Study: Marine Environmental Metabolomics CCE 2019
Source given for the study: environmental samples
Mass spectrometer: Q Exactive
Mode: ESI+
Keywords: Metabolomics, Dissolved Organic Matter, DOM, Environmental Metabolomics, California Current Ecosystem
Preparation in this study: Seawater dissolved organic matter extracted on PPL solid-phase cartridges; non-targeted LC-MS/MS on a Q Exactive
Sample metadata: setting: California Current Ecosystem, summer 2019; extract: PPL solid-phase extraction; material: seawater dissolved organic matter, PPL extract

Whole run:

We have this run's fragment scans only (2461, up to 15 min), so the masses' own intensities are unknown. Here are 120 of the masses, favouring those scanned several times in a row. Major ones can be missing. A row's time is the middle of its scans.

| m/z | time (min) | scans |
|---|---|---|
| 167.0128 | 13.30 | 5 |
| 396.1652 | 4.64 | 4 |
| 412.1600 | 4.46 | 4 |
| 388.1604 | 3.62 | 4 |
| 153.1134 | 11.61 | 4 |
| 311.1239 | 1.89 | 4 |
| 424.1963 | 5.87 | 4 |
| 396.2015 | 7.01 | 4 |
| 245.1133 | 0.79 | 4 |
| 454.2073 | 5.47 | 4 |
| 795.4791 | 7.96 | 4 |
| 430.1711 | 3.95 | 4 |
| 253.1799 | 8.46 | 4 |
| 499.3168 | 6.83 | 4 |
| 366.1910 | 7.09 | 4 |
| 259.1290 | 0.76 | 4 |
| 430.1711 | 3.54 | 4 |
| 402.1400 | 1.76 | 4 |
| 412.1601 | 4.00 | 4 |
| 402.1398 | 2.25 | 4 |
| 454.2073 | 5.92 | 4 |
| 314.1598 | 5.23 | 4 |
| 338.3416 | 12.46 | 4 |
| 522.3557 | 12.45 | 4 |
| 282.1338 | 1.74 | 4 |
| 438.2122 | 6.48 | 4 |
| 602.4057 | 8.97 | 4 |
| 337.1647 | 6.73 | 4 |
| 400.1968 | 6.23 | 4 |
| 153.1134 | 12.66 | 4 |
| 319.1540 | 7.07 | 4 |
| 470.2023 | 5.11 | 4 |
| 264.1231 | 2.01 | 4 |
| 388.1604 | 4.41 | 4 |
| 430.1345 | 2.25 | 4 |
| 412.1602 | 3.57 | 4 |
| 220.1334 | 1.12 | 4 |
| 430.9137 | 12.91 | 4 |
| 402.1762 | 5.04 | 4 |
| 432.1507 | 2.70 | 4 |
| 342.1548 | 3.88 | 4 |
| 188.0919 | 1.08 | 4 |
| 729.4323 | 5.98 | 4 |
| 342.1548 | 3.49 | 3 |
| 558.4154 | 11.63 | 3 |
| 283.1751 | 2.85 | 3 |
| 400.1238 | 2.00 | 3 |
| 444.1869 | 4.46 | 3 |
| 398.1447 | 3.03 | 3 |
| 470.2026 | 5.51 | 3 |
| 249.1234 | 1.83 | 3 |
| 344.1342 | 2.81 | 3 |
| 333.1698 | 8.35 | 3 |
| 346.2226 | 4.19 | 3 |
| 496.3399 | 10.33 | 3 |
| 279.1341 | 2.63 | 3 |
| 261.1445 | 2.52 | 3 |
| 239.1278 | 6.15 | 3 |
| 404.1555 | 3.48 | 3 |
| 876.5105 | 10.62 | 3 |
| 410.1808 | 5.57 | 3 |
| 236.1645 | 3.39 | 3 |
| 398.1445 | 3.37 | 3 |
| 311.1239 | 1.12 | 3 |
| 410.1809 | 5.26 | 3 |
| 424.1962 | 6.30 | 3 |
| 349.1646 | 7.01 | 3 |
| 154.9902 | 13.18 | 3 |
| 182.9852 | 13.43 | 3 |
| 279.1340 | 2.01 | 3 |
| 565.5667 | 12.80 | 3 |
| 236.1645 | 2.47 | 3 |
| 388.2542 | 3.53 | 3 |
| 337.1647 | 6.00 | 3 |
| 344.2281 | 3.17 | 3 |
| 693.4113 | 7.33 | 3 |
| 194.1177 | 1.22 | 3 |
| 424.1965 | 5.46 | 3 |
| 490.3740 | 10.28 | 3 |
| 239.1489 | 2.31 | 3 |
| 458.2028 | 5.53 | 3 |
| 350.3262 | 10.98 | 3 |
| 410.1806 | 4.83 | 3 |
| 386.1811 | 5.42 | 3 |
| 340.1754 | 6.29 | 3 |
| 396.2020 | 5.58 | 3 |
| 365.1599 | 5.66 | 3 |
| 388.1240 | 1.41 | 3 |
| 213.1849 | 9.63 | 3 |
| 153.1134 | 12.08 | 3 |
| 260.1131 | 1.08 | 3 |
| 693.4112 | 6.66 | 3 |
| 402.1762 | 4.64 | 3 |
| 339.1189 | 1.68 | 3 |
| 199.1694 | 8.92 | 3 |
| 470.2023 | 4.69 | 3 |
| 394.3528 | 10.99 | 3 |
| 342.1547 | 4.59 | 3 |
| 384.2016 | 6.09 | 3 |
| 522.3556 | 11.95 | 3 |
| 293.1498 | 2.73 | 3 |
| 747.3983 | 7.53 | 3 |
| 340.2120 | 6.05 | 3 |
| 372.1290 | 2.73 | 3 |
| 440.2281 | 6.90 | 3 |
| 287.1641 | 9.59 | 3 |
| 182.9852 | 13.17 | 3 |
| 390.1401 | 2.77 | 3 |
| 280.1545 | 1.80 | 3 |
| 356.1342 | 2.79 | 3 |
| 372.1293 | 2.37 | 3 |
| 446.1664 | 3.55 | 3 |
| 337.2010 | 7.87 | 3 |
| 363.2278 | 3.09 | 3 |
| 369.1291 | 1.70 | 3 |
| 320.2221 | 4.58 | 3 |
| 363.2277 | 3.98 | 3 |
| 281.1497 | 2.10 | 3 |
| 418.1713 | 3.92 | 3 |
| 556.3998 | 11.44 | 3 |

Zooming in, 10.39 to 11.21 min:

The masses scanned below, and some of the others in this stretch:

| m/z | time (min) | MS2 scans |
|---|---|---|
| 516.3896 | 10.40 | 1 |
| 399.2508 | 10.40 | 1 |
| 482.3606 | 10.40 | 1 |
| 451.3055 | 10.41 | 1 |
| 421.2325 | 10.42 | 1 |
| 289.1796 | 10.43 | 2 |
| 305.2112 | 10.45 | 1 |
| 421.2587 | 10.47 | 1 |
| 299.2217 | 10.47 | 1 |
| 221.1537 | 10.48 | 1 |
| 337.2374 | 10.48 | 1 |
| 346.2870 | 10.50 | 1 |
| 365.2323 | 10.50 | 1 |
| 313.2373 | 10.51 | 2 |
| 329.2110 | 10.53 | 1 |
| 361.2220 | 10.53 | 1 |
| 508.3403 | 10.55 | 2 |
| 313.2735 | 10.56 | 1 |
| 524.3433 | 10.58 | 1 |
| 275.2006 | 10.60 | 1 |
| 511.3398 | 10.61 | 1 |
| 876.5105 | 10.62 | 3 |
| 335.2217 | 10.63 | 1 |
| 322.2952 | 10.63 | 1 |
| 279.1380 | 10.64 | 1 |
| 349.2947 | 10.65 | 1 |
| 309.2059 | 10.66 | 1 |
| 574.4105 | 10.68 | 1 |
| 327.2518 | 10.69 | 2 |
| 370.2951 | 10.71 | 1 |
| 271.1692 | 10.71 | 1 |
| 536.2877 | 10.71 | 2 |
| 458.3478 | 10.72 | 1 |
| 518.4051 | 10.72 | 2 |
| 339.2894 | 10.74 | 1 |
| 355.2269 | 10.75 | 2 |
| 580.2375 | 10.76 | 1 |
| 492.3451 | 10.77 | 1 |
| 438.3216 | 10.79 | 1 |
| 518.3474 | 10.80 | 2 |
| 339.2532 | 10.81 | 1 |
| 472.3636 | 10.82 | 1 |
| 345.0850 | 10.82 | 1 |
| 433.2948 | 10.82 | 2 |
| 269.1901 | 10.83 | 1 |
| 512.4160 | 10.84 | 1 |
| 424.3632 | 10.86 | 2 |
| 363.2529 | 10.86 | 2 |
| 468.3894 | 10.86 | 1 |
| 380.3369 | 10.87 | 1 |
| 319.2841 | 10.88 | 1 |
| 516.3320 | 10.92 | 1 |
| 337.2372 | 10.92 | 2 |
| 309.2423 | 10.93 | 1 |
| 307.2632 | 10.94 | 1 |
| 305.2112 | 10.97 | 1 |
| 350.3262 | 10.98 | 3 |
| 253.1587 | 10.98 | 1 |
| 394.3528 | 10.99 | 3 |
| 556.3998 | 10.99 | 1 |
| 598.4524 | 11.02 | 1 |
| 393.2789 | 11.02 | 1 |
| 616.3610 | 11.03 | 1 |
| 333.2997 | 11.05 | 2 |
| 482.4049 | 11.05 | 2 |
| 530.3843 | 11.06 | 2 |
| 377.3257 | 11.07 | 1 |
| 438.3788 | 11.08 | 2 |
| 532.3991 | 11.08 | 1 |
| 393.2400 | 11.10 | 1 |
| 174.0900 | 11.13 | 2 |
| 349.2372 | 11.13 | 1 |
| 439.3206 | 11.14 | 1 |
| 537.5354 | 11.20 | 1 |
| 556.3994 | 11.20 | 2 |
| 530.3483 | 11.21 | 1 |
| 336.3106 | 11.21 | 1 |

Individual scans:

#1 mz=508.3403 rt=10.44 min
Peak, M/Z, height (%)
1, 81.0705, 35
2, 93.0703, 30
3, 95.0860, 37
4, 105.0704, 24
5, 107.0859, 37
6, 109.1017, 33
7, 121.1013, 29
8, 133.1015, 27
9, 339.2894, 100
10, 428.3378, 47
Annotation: Small ions: 109.1017 C8H13+, 107.0859 C8H11+, 105.0704 C8H9+, 95.0860 C7H11+, 93.0703 C7H9+, 81.0705 C6H9+.

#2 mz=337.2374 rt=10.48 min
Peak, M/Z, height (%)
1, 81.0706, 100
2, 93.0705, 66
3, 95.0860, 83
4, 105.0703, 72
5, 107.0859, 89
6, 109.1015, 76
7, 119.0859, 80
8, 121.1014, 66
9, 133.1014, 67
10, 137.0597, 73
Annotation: Level 3: related to the [M+H]+ ion of Sterebin A, CC(=O)C=CC1C(C)(O)C(O)C(O)C2C(C)(C)CCCC21C, with +C2H2 (+26.0157 Da). Formula C20H32O4, [M+H]+. The link is tentative.
Peaks: 81.0706 C6H9+; 93.0705 C7H9+; 95.0860 C7H11+; 105.0703 C8H9+; 107.0859 C8H11+; 109.1015 C8H13+; 119.0859 C9H11+

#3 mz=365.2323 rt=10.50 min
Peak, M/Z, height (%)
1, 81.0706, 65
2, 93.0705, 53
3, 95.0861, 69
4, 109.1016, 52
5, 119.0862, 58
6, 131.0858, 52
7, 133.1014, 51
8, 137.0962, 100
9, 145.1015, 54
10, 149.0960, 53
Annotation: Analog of 7-hydroxy-1,4a-dimethyl-9-oxo-7-propan-2-yl-2,3,4,4b,5,6,10,10a-octahydrophenanthrene-1-carboxylic acid (CC(C)C1(O)C=C2C(=O)CC3C(C)(C(=O)O)CCCC3(C)C2CC1); mass difference +30.0106, +CH2O. Ion C21H33O5+, neutral C21H32O5. The formula is firmer than the structure.
Peaks: 81.0706 C6H9+; 93.0705 C7H9+; 95.0861 C7H11+; 109.1016 C8H13+; 119.0862 C9H11+; 131.0858 C10H11+; 137.0962 C9H13O+; 149.0960 C10H13O+

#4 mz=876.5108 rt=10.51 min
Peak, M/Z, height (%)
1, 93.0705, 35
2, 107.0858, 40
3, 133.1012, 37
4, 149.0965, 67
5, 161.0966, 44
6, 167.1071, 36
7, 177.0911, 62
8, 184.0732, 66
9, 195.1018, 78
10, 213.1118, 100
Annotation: Small ions: 149.0965 C10H13O+, 107.0858 C8H11+, 93.0705 C7H9+.

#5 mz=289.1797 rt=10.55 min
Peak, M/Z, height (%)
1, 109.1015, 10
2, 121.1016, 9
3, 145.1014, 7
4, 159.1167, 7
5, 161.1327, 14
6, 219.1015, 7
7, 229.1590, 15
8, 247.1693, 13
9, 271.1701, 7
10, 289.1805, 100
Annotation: C18H25O3+; most likely C18H24O3 as [M+H]+. No structure assigned.
Peaks: 109.1015 C8H13+; 159.1167 C12H15+; 161.1327 C12H17+; 219.1015 C13H15O3+ (C5H10 lost); 229.1590 C16H21O+ (C2H4O2 lost); 247.1693 C16H23O2+ (C2H2O lost); 271.1701 C18H23O2+ (H2O lost); 289.1805 C18H25O3+ (precursor)

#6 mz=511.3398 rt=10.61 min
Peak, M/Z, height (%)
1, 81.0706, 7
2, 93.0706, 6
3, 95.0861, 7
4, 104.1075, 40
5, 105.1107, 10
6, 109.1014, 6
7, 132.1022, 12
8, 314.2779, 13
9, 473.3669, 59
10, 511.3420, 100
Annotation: Small ions: 132.1022 C6H14NO2+, 109.1014 C8H13+, 104.1075 C5H14NO+, 95.0861 C7H11+, 93.0706 C7H9+, 81.0706 C6H9+.

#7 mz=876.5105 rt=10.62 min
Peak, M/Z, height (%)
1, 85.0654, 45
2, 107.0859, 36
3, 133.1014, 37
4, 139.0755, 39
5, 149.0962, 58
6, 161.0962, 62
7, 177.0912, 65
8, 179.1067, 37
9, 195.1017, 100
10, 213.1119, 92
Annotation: Tentatively CC1=CC(C)CC2(C)CCC(O2)C23CCC(C)(CC(O2)C2OC(C)(CC2=O)C2OC4(CCCC(O4)C(C)C(=O)OC4CC(C5(O)OCCC(C)C5O)OC4C=C1)CCC2O)O3 or a related isomer (C47H70O14, [M+NH4]+).
Peaks: 85.0654 C5H9O+; 107.0859 C8H11+; 139.0755 C8H11O2+; 149.0962 C10H13O+; 161.0962 C11H13O+; 177.0912 C11H13O2+; 179.1067 C11H15O2+; 195.1017 C11H15O3+

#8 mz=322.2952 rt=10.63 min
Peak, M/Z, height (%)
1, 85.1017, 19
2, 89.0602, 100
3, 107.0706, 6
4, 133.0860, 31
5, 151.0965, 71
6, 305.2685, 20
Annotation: Tentatively 2-[2-(2-undecoxyethoxy)ethoxy]ethanol, CCCCCCCCCCCOCCOCCOCCO or a related isomer (C17H36O4, [M+NH4]+). Likely class: Organooxygen compounds.
Peaks: 85.1017 C6H13+; 107.0706 C4H11O3+; 151.0965 C6H15O4+

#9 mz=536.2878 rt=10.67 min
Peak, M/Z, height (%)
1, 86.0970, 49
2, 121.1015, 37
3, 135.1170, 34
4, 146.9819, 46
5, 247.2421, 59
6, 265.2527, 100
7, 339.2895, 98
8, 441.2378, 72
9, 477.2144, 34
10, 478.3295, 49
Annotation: Small ions: 135.1170 C10H15+, 86.0970 C5H12N+.

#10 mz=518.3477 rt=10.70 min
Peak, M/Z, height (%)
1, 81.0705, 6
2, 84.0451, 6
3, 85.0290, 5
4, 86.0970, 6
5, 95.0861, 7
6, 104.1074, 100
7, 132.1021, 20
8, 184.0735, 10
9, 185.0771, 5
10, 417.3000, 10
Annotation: Ion formula probably C30H48NO6+.
Peaks: 81.0705 C6H9+; 84.0451 C4H6NO+; 85.0290 C4H5O2+; 86.0970 C5H12N+; 95.0861 C7H11+; 104.1074 C5H14NO+; 132.1021 C6H14NO2+

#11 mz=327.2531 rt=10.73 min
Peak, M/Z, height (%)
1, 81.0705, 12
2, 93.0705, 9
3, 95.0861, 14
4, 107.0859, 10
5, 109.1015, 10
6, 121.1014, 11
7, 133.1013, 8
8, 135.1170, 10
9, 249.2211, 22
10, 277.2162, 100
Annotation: Appears at about the same time as scan 8, and together they fit one molecule, C17H36O4, as [M+NH4]+ there and [M+Na]+ here. From this scan alone: C19H35O4+; most likely C19H34O4 as [M+H]+. No structure assigned.

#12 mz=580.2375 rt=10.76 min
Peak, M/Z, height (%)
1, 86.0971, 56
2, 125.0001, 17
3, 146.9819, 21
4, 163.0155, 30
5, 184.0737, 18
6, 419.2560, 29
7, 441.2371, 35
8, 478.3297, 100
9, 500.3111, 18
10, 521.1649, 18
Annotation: Precursor loses C3H9N to 521.1649. Small ions: 86.0971 C5H12N+.

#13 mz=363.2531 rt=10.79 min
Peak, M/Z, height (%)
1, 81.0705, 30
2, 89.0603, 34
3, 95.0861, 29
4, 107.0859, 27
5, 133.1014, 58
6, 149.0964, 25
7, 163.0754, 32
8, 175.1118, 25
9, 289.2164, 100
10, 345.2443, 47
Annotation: C22H35O4+; most likely C22H34O4 as [M+H]+. No structure assigned.
Peaks: 81.0705 C6H9+; 95.0861 C7H11+; 107.0859 C8H11+; 149.0964 C10H13O+; 163.0754 C10H11O2+; 175.1118 C12H15O+; 289.2164 C19H29O2+ (C3H6O2 lost); 345.2443 C22H33O3+ (H2O lost)

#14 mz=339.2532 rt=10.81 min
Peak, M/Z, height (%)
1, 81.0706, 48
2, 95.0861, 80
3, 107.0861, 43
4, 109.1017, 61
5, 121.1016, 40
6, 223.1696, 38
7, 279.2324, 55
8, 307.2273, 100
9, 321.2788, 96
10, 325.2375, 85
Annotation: The ion is C20H35O4+.
Peaks: 81.0706 C6H9+; 95.0861 C7H11+; 107.0861 C8H11+; 109.1017 C8H13+; 223.1696 C14H23O2+; 279.2324 C18H31O2+ (C2H4O2 lost); 307.2273 C19H31O3+ (CH4O lost); 325.2375 C19H33O4+ (CH2 lost)

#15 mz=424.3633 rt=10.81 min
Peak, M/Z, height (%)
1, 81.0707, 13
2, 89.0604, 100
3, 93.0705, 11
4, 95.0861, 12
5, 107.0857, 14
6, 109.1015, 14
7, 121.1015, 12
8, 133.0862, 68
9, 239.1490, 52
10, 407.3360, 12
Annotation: Likely Laureth-5, CCCCCCCCCCCCOCCOCCOCCOCCOCCO or a close isomer (C22H46O6, [M+NH4]+). Likely class: Organooxygen compounds. This scan alone may not settle the call.
Chance of each structure for C22H46O6 [M+NH4]+: Laureth-5, CCCCCCCCCCCCOCCOCCOCCOCCOCCO, p=0.25; other, p=0.75
Peaks: 81.0707 C6H9+; 93.0705 C7H9+; 95.0861 C7H11+; 107.0857 C8H11+; 109.1015 C8H13+; 239.1490 C10H23O6+

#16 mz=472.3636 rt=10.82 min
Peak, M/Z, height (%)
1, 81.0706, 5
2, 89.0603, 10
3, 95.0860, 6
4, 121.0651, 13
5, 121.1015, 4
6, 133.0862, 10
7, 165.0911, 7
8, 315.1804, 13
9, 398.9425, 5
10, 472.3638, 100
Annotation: Ion formula probably C26H50NO6+.
Peaks: 81.0706 C6H9+; 95.0860 C7H11+; 121.0651 C8H9O+; 165.0911 C10H13O2+; 315.1804 C16H27O6+; 472.3638 C26H50NO6+ (precursor)

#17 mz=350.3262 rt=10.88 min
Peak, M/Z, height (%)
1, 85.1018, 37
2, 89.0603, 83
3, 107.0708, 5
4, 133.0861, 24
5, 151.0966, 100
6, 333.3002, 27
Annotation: Tentatively 2-[2-(2-tridecoxyethoxy)ethoxy]ethanol, CCCCCCCCCCCCCOCCOCCOCCO or a related isomer (C19H40O4, [M+NH4]+). Likely class: Organooxygen compounds.
Peaks: 85.1018 C6H13+; 107.0708 C4H11O3+; 151.0966 C6H15O4+; 333.3002 C19H41O4+ (NH3 lost)

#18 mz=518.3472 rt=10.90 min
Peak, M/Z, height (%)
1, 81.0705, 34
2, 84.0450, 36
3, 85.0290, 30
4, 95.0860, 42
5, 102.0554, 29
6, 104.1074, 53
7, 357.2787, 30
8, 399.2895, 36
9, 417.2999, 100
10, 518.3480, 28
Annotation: The ion is C30H48NO6+.
Peaks: 81.0705 C6H9+; 84.0450 C4H6NO+; 85.0290 C4H5O2+; 95.0860 C7H11+; 102.0554 C4H8NO2+; 104.1074 C5H14NO+; 518.3480 C30H48NO6+ (precursor)

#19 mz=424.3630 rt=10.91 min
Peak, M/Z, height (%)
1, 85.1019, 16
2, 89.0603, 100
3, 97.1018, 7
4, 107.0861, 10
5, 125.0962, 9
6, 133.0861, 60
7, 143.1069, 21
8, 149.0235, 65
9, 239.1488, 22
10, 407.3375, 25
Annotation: Likely Laureth-5, CCCCCCCCCCCCOCCOCCOCCOCCOCCO or a close isomer (C22H46O6, [M+NH4]+). Likely class: Organooxygen compounds.
Peaks: 85.1019 C6H13+; 97.1018 C7H13+; 107.0861 C8H11+; 125.0962 C8H13O+; 143.1069 C8H15O2+; 407.3375 C22H47O6+ (NH3 lost)

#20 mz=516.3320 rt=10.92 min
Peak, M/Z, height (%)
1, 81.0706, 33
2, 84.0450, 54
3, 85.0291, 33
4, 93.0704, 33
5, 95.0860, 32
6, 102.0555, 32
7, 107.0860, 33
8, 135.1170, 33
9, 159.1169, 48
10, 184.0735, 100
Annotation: Small ions: 135.1170 C10H15+, 107.0860 C8H11+, 102.0555 C4H8NO2+, 95.0860 C7H11+, 93.0704 C7H9+, 85.0291 C4H5O2+, 84.0450 C4H6NO+, 81.0706 C6H9+.

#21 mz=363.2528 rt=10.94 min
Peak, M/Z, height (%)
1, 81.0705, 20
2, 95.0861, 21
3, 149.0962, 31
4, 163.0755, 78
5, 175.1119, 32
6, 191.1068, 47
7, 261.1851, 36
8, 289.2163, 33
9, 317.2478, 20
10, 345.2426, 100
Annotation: The ion is C22H35O4+.
Peaks: 81.0705 C6H9+; 95.0861 C7H11+; 149.0962 C10H13O+; 163.0755 C10H11O2+; 175.1119 C12H15O+; 191.1068 C12H15O2+; 261.1851 C17H25O2+; 317.2478 C21H33O2+ (CH2O2 lost)

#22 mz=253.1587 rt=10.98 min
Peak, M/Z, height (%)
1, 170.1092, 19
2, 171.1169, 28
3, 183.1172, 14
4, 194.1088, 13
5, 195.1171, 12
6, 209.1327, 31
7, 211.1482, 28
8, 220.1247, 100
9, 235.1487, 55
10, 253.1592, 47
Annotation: The ion is C18H21O+.
Peaks: 170.1092 C13H14+•; 171.1169 C13H15+ (C5H6O lost); 183.1172 C14H15+ (C4H6O lost); 194.1088 C15H14+•; 195.1171 C15H15+ (C3H6O lost); 209.1327 C16H17+ (C2H4O lost); 211.1482 C16H19+ (C2H2O lost); 220.1247 C17H16+•; 235.1487 C18H19+ (H2O lost); 253.1592 C18H21O+ (precursor)

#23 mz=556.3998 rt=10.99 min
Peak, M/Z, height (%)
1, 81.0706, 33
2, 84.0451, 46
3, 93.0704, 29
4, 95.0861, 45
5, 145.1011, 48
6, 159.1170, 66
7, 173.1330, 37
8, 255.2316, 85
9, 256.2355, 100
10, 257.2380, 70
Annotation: C34H54NO5+; most likely C34H53NO5 as [M+H]+. No structure assigned.
Peaks: 81.0706 C6H9+; 84.0451 C4H6NO+; 93.0704 C7H9+; 95.0861 C7H11+; 159.1170 C12H15+; 173.1330 C13H17+

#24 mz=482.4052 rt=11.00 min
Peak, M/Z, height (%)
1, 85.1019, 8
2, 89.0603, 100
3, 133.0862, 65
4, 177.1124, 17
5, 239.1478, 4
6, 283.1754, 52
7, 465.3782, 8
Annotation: C25H56NO7+; most likely C25H52O7 as [M+NH4]+. No structure assigned. Likely class: Organooxygen compounds.
Chance of each structure for C25H52O7 [M+NH4]+: CCCCCCCCCCCCCOCCOCCOCCOCCOCCOCCO, p=0.27; CCCCCCCCCCCC(C)OCCOCCOCCOCCOCCOCCO (in silico), p=0.08; other, p=0.65
Peaks: 85.1019 C6H13+; 283.1754 C12H27O7+

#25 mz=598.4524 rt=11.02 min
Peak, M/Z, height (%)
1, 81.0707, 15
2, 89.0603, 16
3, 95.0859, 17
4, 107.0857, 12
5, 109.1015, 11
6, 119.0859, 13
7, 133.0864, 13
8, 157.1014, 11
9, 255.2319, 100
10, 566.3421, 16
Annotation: Tentatively CCCCCCCCCCCCCC(=O)OCCOCCOCCOCCOCCOCCOCCOCCO or a related isomer (C30H60O10, [M+NH4]+). Likely class: Fatty Acyls.
Chance of each structure for C30H60O10 [M+NH4]+: CCCCCCCCCCCCCC(=O)OCCOCCOCCOCCOCCOCCOCCOCCO, p=0.41; other, p=0.59
Peaks: 81.0707 C6H9+; 89.0603 C4H9O2+; 95.0859 C7H11+; 107.0857 C8H11+; 109.1015 C8H13+; 119.0859 C9H11+; 157.1014 C12H13+; 255.2319 C16H31O2+

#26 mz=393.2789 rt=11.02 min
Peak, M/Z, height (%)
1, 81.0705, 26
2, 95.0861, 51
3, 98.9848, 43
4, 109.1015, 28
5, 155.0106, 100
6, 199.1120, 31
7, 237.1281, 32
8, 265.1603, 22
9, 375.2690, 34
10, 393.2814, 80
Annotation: Ion formula probably C27H37O2+. This scan alone may not settle the call.
Peaks: 81.0705 C6H9+; 95.0861 C7H11+; 109.1015 C8H13+; 199.1120 C14H15O+; 237.1281 C17H17O+; 265.1603 C19H21O+; 375.2690 C27H35O+ (H2O lost); 393.2814 C27H37O2+ (precursor)

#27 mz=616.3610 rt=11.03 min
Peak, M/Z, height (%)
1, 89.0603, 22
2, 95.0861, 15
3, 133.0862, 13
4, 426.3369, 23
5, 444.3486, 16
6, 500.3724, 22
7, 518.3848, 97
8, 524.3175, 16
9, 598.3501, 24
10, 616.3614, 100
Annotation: Precursor loses H3PO4 to 518.3848. Small ions: 95.0861 C7H11+, 89.0603 C4H9O2+. Ranked ion formulas (unconfirmed): C33H55KNO7+ 0.40.

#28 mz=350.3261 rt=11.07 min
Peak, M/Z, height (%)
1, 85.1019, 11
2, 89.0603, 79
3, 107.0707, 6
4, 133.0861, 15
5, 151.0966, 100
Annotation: Tentatively 2-[2-(2-tridecoxyethoxy)ethoxy]ethanol, CCCCCCCCCCCCCOCCOCCOCCO or a related isomer (C19H40O4, [M+NH4]+). Likely class: Organooxygen compounds.
Peaks: 85.1019 C6H13+; 107.0707 C4H11O3+; 151.0966 C6H15O4+

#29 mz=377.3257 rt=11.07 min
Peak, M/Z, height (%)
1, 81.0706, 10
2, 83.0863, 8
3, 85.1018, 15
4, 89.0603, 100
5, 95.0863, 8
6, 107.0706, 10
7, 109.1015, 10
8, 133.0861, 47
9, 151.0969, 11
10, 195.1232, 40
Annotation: Tentatively 2-[2-[2-(2-tridecoxyethoxy)ethoxy]ethoxy]ethanol, CCCCCCCCCCCCCOCCOCCOCCOCCO or a related isomer (C21H44O5, [M+H]+). Likely class: Organooxygen compounds.
Peaks: 81.0706 C6H9+; 83.0863 C6H11+; 85.1018 C6H13+; 95.0863 C7H11+; 107.0706 C4H11O3+; 109.1015 C8H13+; 151.0969 C6H15O4+; 195.1232 C8H19O5+

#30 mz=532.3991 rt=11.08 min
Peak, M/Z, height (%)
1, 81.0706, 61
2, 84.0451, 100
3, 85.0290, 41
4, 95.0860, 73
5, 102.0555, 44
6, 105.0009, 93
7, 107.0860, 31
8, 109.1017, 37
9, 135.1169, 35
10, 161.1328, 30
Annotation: The ion is C32H54NO5+. This scan alone may not settle the call.
Peaks: 81.0706 C6H9+; 84.0451 C4H6NO+; 85.0290 C4H5O2+; 95.0860 C7H11+; 102.0555 C4H8NO2+; 107.0860 C8H11+; 109.1017 C8H13+; 135.1169 C10H15+; 161.1328 C12H17+

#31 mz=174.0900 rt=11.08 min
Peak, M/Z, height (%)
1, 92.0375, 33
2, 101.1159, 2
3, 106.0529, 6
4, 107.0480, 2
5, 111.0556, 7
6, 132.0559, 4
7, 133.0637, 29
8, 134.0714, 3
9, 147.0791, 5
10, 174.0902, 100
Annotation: Precursor loses HCN to 147.0791. Small ions: 134.0714 C7H8N3+, 132.0559 C7H6N3+.

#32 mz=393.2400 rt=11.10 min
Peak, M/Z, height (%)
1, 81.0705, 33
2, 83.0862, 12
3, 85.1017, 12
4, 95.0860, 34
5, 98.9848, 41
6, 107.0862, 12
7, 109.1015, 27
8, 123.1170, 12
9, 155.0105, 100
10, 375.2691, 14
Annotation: Ion formula probably C19H38O6P+.
Chance of each structure for C19H37O6P [M+H]+: CPA(16:0/0:0), CCCCCCCCCCCCCCCC(=O)OCC1COP(=O)(O)O1, p=0.31; other, p=0.69
Peaks: 81.0705 C6H9+; 83.0862 C6H11+; 85.1017 C6H13+; 95.0860 C7H11+; 98.9848 H4O4P+; 107.0862 C8H11+; 109.1015 C8H13+; 123.1170 C9H15+; 155.0105 C3H8O5P+

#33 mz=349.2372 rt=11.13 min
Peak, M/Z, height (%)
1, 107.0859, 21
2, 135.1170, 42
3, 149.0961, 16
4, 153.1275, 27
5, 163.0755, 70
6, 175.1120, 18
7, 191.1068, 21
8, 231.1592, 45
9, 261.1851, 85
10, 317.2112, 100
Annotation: C21H33O4+; most likely C21H32O4 as [M+H]+. No structure assigned.
Peaks: 107.0859 C8H11+; 135.1170 C10H15+; 149.0961 C10H13O+; 153.1275 C10H17O+; 163.0755 C10H11O2+; 175.1120 C12H15O+; 191.1068 C12H15O2+; 231.1592 C12H23O4+; 261.1851 C17H25O2+ (C4H8O2 lost)

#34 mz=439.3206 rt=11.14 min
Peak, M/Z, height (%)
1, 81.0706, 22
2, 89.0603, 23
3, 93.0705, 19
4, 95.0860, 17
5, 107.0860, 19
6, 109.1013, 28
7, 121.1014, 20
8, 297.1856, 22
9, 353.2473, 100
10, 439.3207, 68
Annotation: Ion formula probably C29H43O3+.
Peaks: 81.0706 C6H9+; 93.0705 C7H9+; 95.0860 C7H11+; 107.0860 C8H11+; 109.1013 C8H13+; 297.1856 C20H25O2+; 439.3207 C29H43O3+ (precursor)

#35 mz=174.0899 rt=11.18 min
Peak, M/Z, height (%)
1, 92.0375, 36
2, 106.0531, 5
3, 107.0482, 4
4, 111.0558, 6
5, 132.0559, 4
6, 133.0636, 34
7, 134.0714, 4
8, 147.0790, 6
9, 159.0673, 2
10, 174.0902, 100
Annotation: Precursor loses HCN to 147.0790. Small ions: 159.0673 C8H7N4+, 134.0714 C7H8N3+, 132.0559 C7H6N3+.

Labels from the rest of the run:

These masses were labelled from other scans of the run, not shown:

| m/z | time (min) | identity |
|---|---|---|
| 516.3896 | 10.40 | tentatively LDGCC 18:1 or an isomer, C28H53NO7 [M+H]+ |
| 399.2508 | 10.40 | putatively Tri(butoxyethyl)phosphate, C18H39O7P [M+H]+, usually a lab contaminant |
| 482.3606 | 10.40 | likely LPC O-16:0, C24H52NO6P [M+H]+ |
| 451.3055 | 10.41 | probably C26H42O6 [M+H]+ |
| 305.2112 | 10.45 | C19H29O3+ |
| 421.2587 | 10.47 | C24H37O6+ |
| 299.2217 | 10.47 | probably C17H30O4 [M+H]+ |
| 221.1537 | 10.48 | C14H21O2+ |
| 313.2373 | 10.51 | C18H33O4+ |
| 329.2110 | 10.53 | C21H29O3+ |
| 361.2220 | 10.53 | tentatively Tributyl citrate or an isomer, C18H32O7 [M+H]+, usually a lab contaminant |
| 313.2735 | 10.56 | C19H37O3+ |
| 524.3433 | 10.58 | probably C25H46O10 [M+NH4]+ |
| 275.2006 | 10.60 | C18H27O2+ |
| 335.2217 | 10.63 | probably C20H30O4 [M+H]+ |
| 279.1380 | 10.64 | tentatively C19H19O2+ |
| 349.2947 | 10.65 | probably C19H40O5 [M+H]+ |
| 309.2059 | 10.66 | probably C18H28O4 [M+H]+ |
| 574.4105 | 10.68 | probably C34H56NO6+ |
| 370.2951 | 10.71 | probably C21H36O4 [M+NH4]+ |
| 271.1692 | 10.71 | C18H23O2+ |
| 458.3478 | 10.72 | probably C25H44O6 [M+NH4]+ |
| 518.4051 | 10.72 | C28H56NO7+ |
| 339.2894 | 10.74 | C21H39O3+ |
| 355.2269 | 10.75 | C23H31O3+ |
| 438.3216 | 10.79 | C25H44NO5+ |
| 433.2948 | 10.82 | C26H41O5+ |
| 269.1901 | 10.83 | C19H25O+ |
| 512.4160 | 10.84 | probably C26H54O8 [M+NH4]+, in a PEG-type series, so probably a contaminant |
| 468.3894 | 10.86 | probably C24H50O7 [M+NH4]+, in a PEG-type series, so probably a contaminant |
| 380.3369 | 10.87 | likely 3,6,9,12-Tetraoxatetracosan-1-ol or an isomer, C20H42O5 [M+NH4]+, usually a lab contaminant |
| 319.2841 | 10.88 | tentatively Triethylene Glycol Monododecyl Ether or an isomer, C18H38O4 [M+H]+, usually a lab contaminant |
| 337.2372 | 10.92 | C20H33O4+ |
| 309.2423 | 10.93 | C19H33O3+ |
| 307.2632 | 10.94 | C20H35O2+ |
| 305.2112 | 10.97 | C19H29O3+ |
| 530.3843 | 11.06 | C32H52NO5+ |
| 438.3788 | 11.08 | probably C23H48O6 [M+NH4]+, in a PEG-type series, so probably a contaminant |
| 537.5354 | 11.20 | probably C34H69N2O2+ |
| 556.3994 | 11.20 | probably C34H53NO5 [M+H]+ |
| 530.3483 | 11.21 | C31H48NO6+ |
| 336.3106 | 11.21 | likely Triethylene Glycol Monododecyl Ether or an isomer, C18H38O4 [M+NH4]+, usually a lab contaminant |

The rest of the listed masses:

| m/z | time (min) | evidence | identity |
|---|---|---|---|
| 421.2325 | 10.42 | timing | probably [M+Na]+ of the molecule that gives 399.2508 (putatively Tri(butoxyethyl)phosphate), usually a lab contaminant |
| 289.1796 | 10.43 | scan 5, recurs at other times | probably C18H24O3 [M+H]+ (perhaps background, or a peak's tail) |
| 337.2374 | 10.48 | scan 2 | probably C20H32O4 [M+H]+ |
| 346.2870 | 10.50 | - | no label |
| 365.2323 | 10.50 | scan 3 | C21H33O5+ |
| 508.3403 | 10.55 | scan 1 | no label |
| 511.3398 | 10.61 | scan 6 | no label |
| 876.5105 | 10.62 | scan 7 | tentatively CC1=CC(C)CC2(C)CCC(O2)C23CCC(C)(CC(O2)C2OC(C)(CC2=O)C2OC4(CCCC(O4)C(C)C(=O)OC4CC(C5(O)OCCC(C)C5O)OC4C=C1)CCC2O)O3 or an isomer, C47H70O14 [M+NH4]+ |
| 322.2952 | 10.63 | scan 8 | tentatively 2-[2-(2-undecoxyethoxy)ethoxy]ethanol or an isomer, C17H36O4 [M+NH4]+, usually a lab contaminant |
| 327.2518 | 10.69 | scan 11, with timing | probably C19H34O4 [M+H]+, though it may just be [M+Na]+ of the molecule that gives 322.2952 (tentatively 2-[2-(2-undecoxyethoxy)ethoxy]ethanol or an isomer), usually a lab contaminant |
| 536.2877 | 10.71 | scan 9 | no label |
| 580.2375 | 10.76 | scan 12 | no label |
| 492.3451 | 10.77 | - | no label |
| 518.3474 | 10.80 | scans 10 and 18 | tentatively C30H48NO6+ |
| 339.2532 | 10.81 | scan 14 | C20H35O4+ |
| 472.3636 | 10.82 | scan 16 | tentatively C26H50NO6+ |
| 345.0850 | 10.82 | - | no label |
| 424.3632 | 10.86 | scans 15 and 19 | likely Laureth-5 or an isomer, C22H46O6 [M+NH4]+, usually a lab contaminant |
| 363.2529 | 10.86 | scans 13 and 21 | probably C22H34O4 [M+H]+ |
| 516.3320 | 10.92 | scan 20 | no label |
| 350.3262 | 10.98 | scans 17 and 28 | tentatively 2-[2-(2-tridecoxyethoxy)ethoxy]ethanol or an isomer, C19H40O4 [M+NH4]+, usually a lab contaminant |
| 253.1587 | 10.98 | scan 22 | C18H21O+ |
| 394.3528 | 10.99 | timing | probably [M+NH4]+ of the molecule that gives 377.3257 (C21H44O5), usually a lab contaminant |
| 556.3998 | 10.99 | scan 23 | probably C34H53NO5 [M+H]+ |
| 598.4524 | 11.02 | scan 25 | tentatively CCCCCCCCCCCCCC(=O)OCCOCCOCCOCCOCCOCCOCCOCCO or an isomer, C30H60O10 [M+NH4]+, usually a lab contaminant |
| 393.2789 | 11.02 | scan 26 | tentatively C27H37O2+ |
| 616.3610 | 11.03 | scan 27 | no label |
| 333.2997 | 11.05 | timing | probably [M+H]+ of the molecule that gives 350.3262 (tentatively 2-[2-(2-tridecoxyethoxy)ethoxy]ethanol or an isomer), usually a lab contaminant |
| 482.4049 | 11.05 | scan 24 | probably C25H52O7 [M+NH4]+, in a PEG-type series, so probably a contaminant |
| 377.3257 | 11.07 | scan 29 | tentatively 2-[2-[2-(2-tridecoxyethoxy)ethoxy]ethoxy]ethanol or an isomer, C21H44O5 [M+H]+, usually a lab contaminant |
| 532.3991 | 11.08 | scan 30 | probably C32H54NO5+ |
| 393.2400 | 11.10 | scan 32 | tentatively C19H38O6P+ |
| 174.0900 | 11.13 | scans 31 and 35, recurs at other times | no label (perhaps background, or a peak's tail) |
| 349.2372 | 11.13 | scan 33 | probably C21H32O4 [M+H]+ |
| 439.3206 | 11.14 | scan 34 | tentatively C29H43O3+ |

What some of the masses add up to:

- At 10.40 min, 2 masses probably come from one molecule, putatively Tri(butoxyethyl)phosphate (C18H39O7P), usually a lab contaminant: 399.2508 [M+H]+ and 421.2325 [M+Na]+.
- At 10.98 min, 2 masses probably come from one molecule, tentatively 2-[2-(2-tridecoxyethoxy)ethoxy]ethanol or an isomer (C19H40O4), usually a lab contaminant: 350.3262 [M+NH4]+ and 333.2997 [M+H]+.
- At 11.07 min, 2 masses probably come from one molecule, tentatively 2-[2-[2-(2-tridecoxyethoxy)ethoxy]ethoxy]ethanol or an isomer (C21H44O5), usually a lab contaminant: 377.3257 [M+H]+ and 394.3528 [M+NH4]+.